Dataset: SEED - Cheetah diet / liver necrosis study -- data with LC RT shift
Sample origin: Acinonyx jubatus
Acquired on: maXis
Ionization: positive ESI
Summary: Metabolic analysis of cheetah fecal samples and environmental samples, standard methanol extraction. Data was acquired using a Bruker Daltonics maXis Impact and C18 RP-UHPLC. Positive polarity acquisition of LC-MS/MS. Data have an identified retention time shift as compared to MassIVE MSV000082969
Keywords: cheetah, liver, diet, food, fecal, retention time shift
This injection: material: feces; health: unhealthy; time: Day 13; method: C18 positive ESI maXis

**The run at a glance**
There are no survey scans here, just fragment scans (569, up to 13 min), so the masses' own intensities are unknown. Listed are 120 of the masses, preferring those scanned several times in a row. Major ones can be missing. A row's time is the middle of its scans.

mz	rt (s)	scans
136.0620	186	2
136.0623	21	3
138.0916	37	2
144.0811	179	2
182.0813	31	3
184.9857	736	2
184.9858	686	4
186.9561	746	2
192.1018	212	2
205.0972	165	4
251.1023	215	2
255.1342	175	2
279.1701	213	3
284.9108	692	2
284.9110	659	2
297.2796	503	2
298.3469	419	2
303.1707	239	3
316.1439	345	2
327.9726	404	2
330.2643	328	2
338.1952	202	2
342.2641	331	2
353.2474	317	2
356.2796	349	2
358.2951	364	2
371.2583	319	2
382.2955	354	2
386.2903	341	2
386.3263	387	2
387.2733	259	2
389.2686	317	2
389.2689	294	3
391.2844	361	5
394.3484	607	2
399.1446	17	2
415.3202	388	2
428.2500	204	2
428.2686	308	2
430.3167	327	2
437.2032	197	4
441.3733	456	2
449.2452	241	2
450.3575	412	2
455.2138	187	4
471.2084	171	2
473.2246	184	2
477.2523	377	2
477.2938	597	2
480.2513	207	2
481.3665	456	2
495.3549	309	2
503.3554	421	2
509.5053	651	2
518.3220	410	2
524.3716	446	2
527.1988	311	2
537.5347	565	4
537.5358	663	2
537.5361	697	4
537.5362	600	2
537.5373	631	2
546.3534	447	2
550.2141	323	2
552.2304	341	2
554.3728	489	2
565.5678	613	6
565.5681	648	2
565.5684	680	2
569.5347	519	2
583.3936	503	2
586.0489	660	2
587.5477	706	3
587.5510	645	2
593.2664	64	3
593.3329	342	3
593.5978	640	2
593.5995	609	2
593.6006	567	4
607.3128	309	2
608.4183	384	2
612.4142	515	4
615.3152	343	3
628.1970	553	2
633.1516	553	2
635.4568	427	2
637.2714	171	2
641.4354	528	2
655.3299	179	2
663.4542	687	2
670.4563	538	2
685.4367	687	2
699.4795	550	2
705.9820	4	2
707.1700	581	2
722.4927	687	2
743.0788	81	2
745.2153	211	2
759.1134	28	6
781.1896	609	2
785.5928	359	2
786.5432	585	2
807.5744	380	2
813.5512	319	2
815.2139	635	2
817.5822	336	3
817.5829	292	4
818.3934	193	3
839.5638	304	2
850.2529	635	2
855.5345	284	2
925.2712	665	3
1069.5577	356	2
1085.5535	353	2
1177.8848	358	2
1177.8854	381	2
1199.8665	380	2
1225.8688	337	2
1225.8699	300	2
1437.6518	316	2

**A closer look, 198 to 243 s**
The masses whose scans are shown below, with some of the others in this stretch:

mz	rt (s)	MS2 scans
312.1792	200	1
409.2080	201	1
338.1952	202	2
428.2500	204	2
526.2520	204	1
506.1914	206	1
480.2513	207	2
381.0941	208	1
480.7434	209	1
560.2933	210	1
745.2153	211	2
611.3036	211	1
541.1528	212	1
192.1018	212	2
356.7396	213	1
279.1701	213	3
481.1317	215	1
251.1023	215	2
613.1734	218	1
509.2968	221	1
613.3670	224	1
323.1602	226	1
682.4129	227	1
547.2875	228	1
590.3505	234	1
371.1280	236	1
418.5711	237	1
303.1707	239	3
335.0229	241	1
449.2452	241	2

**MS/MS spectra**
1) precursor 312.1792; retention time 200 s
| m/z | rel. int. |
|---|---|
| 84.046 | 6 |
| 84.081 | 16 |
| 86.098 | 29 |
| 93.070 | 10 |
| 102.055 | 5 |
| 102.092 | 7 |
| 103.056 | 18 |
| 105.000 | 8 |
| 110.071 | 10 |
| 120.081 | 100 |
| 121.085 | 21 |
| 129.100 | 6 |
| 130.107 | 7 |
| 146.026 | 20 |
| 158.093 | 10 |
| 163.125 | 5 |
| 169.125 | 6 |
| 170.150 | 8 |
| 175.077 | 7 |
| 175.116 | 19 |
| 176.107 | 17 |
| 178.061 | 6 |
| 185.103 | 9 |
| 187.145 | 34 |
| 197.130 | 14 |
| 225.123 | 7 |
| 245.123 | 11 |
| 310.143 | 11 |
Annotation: Low-mass fragments fit 120.081 C8H10N+, 110.071 C5H8N3+, 102.092 C5H12NO+, 102.055 C4H8NO2+, 93.070 C7H9+, 84.081 C5H10N+. Often a marker: 120.081 (phenylalanine immonium), 84.081 (lysine or pipecolate immonium); isomers are possible.

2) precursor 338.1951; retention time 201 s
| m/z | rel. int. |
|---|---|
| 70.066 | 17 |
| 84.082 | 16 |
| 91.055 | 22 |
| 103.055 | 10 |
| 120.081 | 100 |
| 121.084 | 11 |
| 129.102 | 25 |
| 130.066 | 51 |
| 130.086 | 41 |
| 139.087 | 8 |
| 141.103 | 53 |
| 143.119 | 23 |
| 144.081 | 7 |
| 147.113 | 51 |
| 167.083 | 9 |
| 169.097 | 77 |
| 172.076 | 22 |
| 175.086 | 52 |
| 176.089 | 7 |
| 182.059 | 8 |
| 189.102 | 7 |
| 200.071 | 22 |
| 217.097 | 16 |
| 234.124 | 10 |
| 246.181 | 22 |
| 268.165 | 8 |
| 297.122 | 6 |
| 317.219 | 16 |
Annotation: Low-mass fragments fit 147.113 C6H15N2O2+, 144.081 C10H10N+, 143.119 C7H15N2O+, 141.103 C7H13N2O+, 139.087 C7H11N2O+, 130.066 C9H8N+, 120.081 C8H10N+, 103.055 C8H7+. Often a marker: 130.066 (indole methylene), 120.081 (phenylalanine immonium); isomers are possible.

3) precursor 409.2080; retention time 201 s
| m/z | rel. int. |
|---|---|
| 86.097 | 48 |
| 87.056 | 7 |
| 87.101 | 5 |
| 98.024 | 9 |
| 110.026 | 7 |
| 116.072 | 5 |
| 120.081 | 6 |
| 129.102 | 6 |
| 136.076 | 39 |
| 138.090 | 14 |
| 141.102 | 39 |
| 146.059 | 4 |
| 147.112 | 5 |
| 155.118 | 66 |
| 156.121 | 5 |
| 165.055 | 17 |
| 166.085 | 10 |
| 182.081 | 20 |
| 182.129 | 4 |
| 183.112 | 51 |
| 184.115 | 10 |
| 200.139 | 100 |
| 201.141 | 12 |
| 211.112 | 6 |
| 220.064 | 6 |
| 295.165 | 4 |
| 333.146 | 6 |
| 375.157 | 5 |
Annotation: Tentatively Asn-Leu-Tyr, CC(C)CC(NC(=O)C(N)CC(N)=O)C(=O)NC(Cc1ccc(O)cc1)C(=O)O or a related isomer (C19H28N4O6, [M+H]+). (p = 0.52).
Possible structures for C19H28N4O6 [M+H]+ (probability): Asn-Leu-Tyr, CC(C)CC(NC(=O)C(N)CC(N)=O)C(=O)NC(Cc1ccc(O)cc1)C(=O)O 0.42 | Asn-Ile-Tyr, CCC(C)C(NC(=O)C(N)CC(N)=O)C(=O)NC(Cc1ccc(O)cc1)C(=O)O 0.10 | something else 0.48
Annotated peaks: m/z 333.146 C17H21N2O5+ (loss of C2H8N2O) | m/z 295.165 C15H23N2O4+ (loss of C4H6N2O2) | m/z 211.112 C15H15O+ (loss of C4H14N4O5) | m/z 200.139 C9H18N3O2+ | m/z 183.112 C9H15N2O2+ | m/z 182.129 C9H16N3O+ | m/z 182.081 C9H12NO3+ | m/z 165.055 C9H9O3+ | m/z 155.118 C8H15N2O+ | m/z 147.112 C6H15N2O2+ | m/z 141.102 C7H13N2O+ | m/z 138.090 C6H10N4+• | m/z 136.076 C8H10NO+ | m/z 129.102 C6H13N2O+ | m/z 120.081 C8H10N+ | m/z 98.024 C4H4NO2+ | m/z 87.056 C3H7N2O+ | m/z 86.097 C5H12N+

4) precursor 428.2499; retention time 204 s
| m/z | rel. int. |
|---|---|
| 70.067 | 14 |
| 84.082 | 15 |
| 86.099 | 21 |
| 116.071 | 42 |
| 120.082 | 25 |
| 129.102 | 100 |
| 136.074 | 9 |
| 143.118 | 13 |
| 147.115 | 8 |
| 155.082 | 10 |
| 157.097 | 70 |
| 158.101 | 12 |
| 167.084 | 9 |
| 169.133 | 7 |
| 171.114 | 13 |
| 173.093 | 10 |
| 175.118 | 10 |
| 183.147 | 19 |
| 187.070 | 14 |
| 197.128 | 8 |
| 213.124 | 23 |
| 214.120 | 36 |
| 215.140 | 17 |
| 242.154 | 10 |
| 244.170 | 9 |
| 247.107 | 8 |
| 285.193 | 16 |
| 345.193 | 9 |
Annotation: C19H34N5O6+; most likely C19H33N5O6 as [M+H]+. No structure assigned. A better scan would help confirm this. (p = 0.87).
Annotated peaks: m/z 345.193 C18H25N4O3+ | m/z 285.193 C13H25N4O3+ (loss of C6H9NO3) | m/z 244.170 C16H22NO+ (loss of C3H12N4O5) | m/z 242.154 C16H20NO+ | m/z 215.140 C10H19N2O3+ | m/z 213.124 C10H17N2O3+ | m/z 197.128 C10H17N2O2+ | m/z 187.070 C5H9N5O3+• | m/z 173.093 C7H13N2O3+ | m/z 157.097 C7H13N2O2+ | m/z 155.082 C7H11N2O2+ | m/z 143.118 C7H15N2O+ | m/z 129.102 C6H13N2O+ | m/z 120.082 C8H10N+ | m/z 116.071 C5H10NO2+ | m/z 84.082 C5H10N+

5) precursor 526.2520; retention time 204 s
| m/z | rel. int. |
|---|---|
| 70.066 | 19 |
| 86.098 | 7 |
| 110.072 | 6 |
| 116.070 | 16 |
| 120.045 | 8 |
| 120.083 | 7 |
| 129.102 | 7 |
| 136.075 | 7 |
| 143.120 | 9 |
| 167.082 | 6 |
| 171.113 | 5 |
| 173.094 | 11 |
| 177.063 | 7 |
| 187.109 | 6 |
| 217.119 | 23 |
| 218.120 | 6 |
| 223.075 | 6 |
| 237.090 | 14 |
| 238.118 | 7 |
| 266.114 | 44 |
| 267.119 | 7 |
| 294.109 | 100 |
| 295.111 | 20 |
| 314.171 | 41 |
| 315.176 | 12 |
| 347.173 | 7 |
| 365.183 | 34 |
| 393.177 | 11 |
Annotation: Low-mass fragments fit 110.072 C5H8N3+, 70.066 C4H8N+. Often a marker: 70.066 (proline immonium); isomers are possible.

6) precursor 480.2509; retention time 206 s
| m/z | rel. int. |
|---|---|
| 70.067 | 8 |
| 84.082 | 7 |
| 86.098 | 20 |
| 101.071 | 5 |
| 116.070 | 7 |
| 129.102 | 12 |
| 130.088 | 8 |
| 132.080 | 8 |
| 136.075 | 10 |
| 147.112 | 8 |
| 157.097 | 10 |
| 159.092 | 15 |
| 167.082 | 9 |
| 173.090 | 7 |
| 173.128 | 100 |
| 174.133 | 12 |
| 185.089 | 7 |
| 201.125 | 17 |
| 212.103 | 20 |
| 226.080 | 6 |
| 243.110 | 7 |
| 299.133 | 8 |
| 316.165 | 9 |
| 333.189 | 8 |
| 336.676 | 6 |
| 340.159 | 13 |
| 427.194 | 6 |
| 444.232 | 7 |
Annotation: Low-mass fragments fit 159.092 C10H11N2+, 147.112 C6H15N2O2+, 132.080 C9H10N+, 129.102 C6H13N2O+, 116.070 C5H10NO2+, 101.071 C4H9N2O+.

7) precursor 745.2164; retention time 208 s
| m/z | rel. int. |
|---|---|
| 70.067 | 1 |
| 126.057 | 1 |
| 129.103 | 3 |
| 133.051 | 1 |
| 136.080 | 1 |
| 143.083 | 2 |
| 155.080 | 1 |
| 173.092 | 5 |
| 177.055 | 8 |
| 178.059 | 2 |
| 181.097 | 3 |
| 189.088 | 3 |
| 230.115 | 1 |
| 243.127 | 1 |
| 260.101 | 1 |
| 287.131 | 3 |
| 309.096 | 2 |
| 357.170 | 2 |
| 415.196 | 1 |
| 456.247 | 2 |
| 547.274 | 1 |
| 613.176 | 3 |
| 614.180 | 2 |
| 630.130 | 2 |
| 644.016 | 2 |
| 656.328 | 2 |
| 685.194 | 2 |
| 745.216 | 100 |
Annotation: Losses from the precursor: C2H4O2 to 685.194, C5H8O4 to 613.176. Low-mass fragments fit 173.092 C7H13N2O3+, 129.103 C6H13N2O+.

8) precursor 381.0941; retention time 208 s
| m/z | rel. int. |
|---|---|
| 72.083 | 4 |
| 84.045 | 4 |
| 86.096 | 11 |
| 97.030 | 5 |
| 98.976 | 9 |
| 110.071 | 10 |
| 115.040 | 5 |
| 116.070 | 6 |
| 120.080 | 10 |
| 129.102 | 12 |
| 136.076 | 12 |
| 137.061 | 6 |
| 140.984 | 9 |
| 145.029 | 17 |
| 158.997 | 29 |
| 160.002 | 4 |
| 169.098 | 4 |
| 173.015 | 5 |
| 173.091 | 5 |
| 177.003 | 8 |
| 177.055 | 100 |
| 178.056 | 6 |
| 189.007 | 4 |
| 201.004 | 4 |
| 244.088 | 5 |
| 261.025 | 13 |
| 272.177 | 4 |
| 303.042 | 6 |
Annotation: Low-mass fragments fit 137.061 C8H9O2+, 136.076 C8H10NO+, 120.080 C8H10N+, 110.071 C5H8N3+, 86.096 C5H12N+.

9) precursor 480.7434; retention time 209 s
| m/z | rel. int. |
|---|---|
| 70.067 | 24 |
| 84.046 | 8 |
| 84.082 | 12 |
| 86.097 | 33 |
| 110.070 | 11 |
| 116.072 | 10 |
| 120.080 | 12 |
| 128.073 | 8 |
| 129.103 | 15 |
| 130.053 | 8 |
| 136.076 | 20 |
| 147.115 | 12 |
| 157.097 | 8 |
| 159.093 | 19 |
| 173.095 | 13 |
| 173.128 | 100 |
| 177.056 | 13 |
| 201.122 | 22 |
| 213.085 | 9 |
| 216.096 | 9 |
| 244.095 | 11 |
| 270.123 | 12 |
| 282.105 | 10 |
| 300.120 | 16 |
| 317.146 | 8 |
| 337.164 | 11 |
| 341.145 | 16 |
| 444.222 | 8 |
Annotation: Low-mass fragments fit 157.097 C7H13N2O2+, 120.080 C8H10N+, 86.097 C5H12N+. Often a marker: 86.097 (leucine or isoleucine immonium); isomers are possible.

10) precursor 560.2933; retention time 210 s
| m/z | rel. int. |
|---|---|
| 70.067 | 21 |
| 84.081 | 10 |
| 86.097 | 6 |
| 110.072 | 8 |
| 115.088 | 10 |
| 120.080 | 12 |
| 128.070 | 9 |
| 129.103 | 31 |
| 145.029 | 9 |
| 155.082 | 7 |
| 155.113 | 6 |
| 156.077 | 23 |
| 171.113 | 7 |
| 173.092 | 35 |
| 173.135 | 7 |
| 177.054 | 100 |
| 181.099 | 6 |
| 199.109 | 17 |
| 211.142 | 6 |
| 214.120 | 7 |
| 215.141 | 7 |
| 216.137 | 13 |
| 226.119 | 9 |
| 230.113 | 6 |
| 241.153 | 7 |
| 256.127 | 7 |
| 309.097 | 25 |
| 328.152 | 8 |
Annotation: Low-mass fragments fit 173.092 C7H13N2O3+, 171.113 C8H15N2O2+, 155.082 C7H11N2O2+, 129.103 C6H13N2O+, 120.080 C8H10N+, 86.097 C5H12N+, 84.081 C5H10N+.

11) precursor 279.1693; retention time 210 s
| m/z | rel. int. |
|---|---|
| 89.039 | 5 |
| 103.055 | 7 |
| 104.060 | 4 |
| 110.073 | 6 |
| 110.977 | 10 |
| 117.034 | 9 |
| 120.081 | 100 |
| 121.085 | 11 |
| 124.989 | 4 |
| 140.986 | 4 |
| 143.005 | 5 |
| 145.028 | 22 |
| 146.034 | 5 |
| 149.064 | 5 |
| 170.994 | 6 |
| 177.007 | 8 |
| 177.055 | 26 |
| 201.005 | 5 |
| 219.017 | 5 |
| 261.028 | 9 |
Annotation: C15H23N2O3+; most likely C15H22N2O3 as [M+H]+. No structure assigned. (p = 0.78). Class: Carboxylic acids and derivatives.
Possible structures for C15H22N2O3 [M+H]+ (probability): H-Phe-Leu-OH, CC(C)CC(NC(=O)C(N)Cc1ccccc1)C(=O)O 0.10 | Phenylalanylisoleucine, CCC(C)C(NC(=O)C(N)Cc1ccccc1)C(=O)O 0.04 | something else 0.86
Annotated peaks: m/z 177.055 C10H9O3+ (loss of C5H14N2) | m/z 145.028 C9H5O2+ | m/z 120.081 C8H10N+ (loss of C7H13NO3) | m/z 117.034 C8H5O+ (loss of C7H18N2O2) | m/z 103.055 C8H7+ (loss of C7H16N2O3) | m/z 89.039 C7H5+ (loss of C8H18N2O3)

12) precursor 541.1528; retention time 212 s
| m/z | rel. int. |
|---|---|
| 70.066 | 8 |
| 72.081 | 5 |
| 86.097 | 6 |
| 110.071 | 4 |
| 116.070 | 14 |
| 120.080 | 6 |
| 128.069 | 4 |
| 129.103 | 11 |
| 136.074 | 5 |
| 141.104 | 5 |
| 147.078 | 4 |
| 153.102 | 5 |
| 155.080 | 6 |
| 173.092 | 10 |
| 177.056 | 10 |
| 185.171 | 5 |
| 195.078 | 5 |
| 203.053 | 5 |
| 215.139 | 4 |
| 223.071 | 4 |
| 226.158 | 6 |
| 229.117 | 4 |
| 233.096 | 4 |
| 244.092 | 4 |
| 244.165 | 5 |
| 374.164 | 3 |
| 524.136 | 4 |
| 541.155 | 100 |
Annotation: Low-mass fragments fit 173.092 C7H13N2O3+, 153.102 C8H13N2O+, 129.103 C6H13N2O+, 110.071 C5H8N3+, 86.097 C5H12N+, 72.081 C4H10N+. Often a marker: 110.071 (histidine immonium), 86.097 (leucine or isoleucine immonium); isomers are possible.

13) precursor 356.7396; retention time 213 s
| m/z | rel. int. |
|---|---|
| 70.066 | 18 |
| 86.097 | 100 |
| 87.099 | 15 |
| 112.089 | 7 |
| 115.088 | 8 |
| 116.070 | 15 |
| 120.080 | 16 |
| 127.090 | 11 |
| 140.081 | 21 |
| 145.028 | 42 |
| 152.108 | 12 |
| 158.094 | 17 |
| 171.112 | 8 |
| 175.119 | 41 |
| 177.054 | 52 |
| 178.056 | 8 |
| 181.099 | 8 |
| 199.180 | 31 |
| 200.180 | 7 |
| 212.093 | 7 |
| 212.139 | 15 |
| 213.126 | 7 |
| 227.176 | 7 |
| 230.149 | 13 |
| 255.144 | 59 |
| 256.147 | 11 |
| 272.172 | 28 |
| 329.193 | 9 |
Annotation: Low-mass fragments fit 152.108 C9H14NO+, 120.080 C8H10N+, 86.097 C5H12N+. Often a marker: 120.080 (phenylalanine immonium), 86.097 (leucine or isoleucine immonium); isomers are possible.

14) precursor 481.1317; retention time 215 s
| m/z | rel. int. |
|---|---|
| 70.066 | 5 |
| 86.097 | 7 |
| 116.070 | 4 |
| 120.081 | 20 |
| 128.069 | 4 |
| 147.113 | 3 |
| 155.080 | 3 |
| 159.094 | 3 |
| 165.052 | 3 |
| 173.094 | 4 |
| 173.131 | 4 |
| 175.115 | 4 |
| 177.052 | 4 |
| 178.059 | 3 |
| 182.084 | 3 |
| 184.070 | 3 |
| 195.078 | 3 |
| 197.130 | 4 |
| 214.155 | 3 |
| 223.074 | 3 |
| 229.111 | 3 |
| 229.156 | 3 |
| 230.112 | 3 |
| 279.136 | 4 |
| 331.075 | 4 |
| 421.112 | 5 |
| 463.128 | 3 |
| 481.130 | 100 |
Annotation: Losses from the precursor: C2H4O2 to 421.112. Low-mass fragments fit 147.113 C6H15N2O2+, 120.081 C8H10N+, 116.070 C5H10NO2+, 86.097 C5H12N+. Often a marker: 120.081 (phenylalanine immonium), 86.097 (leucine or isoleucine immonium); isomers are possible.

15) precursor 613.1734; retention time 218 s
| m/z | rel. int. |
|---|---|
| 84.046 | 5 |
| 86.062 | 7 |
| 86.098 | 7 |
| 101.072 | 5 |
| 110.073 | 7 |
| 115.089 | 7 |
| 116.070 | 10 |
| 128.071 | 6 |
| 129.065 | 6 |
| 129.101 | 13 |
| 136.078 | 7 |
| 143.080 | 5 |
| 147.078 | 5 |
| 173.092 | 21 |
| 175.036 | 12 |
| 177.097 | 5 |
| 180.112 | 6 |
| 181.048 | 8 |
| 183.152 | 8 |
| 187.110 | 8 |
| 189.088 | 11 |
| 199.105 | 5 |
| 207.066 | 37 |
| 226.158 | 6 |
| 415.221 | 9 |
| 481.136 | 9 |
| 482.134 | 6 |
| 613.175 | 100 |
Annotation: Low-mass fragments fit 173.092 C7H13N2O3+, 128.071 C6H10NO2+, 116.070 C5H10NO2+, 101.072 C4H9N2O+.

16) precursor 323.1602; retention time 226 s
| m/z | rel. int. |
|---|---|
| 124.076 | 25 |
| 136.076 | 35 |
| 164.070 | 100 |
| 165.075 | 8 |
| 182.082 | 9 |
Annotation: Ion formula probably C16H23N2O5+. (p = 0.51).
Annotated peaks: m/z 182.082 C9H12NO3+ (loss of C7H11NO2) | m/z 164.070 C9H10NO2+ (loss of C7H13NO3) | m/z 136.076 C8H10NO+ (loss of C8H13NO4) | m/z 124.076 C7H10NO+ (loss of C9H13NO4)

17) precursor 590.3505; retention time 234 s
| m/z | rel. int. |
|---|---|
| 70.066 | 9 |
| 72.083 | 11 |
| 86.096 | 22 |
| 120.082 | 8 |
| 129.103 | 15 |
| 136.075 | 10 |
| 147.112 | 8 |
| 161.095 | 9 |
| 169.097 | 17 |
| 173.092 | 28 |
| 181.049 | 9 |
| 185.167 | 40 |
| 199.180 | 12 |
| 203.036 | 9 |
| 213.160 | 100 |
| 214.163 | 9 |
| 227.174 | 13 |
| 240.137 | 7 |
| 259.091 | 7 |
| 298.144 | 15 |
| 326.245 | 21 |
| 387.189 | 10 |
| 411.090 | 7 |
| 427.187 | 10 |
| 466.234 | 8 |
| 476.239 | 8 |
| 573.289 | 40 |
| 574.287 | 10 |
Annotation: Low-mass fragments fit 173.092 C7H13N2O3+, 129.103 C6H13N2O+, 86.096 C5H12N+, 70.066 C4H8N+. Often a marker: 86.096 (leucine or isoleucine immonium); isomers are possible.

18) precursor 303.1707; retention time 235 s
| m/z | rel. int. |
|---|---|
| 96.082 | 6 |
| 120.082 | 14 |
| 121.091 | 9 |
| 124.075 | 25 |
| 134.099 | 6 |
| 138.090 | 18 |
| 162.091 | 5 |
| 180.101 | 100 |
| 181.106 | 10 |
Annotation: Ion formula probably C17H23N2O3+. This spectrum alone may not be enough to confirm it.

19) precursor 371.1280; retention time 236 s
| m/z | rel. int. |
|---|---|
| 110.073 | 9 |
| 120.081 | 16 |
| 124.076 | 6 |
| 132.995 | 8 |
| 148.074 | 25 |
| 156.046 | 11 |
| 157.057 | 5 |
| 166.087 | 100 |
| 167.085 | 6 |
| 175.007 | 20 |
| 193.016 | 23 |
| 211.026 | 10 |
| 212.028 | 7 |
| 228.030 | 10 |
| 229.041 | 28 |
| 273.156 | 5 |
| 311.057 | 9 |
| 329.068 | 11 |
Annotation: Low-mass fragments fit 166.087 C9H12NO2+, 124.076 C7H10NO+, 120.081 C8H10N+. Often a marker: 120.081 (phenylalanine immonium); isomers are possible.

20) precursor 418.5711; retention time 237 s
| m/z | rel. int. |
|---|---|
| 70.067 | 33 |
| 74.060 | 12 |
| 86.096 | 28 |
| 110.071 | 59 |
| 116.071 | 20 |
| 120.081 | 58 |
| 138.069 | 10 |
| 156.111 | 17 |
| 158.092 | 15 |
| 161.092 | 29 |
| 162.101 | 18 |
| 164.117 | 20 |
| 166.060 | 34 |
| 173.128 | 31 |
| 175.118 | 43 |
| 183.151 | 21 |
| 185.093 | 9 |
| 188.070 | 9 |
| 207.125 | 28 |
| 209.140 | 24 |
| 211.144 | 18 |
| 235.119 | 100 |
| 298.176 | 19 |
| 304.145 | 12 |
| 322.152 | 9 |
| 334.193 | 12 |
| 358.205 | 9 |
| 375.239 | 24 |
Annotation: Low-mass fragments fit 161.092 C6H13N2O3+, 158.092 C6H12N3O2+, 120.081 C8H10N+, 116.071 C5H10NO2+, 110.071 C5H8N3+, 86.096 C5H12N+, 74.060 C3H8NO+. Often a marker: 120.081 (phenylalanine immonium), 110.071 (histidine immonium), 86.096 (leucine or isoleucine immonium); isomers are possible.

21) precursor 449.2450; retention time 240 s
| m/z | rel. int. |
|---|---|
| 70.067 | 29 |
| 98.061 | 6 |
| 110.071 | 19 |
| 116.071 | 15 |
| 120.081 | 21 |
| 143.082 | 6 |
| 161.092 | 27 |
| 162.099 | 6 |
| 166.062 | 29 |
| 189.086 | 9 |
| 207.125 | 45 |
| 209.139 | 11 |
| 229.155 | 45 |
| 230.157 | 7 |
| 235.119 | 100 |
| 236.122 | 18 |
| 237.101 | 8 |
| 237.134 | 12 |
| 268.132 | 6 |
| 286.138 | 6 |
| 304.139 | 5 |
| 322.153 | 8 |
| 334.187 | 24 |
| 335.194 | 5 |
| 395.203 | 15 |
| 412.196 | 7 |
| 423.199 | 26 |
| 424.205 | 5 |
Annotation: Probably not a sample metabolite as such: magnesium adduct ion, MgC17H37N4O8+. (p = 0.81)

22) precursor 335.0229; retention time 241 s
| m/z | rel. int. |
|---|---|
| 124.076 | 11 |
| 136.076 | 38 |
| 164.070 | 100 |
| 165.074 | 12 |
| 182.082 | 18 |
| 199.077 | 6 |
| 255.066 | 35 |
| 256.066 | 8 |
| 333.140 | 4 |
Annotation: Composition C15H11O7S+; not identified further. A better scan would help confirm this. Much of the strong signal is not assigned to this ion.

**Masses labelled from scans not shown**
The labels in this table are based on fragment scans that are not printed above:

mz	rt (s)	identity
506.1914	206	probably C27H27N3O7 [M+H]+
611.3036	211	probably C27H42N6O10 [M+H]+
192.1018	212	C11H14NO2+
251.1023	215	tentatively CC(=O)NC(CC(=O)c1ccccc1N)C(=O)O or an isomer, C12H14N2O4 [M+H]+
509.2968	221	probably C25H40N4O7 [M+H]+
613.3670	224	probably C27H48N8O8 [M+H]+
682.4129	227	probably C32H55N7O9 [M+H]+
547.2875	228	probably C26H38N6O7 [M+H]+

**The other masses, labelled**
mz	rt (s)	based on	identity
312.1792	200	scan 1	no label
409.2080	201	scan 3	tentatively Asn-Leu-Tyr or an isomer, C19H28N4O6 [M+H]+
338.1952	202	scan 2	no label
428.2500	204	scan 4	probably C19H33N5O6 [M+H]+
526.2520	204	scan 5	no label
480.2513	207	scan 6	no label
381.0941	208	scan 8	no label
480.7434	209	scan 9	no label
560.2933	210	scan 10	no label
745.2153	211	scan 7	no label
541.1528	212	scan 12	no label
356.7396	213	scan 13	no label
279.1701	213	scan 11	probably C15H22N2O3 [M+H]+
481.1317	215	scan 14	no label
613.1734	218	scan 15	no label
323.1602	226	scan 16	tentatively C16H23N2O5+
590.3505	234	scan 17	no label
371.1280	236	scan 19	no label
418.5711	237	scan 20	no label
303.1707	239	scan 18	tentatively C17H23N2O3+
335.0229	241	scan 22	probably C15H11O7S+ (the spectrum may be mixed)
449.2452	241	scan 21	probably a magnesium adduct ion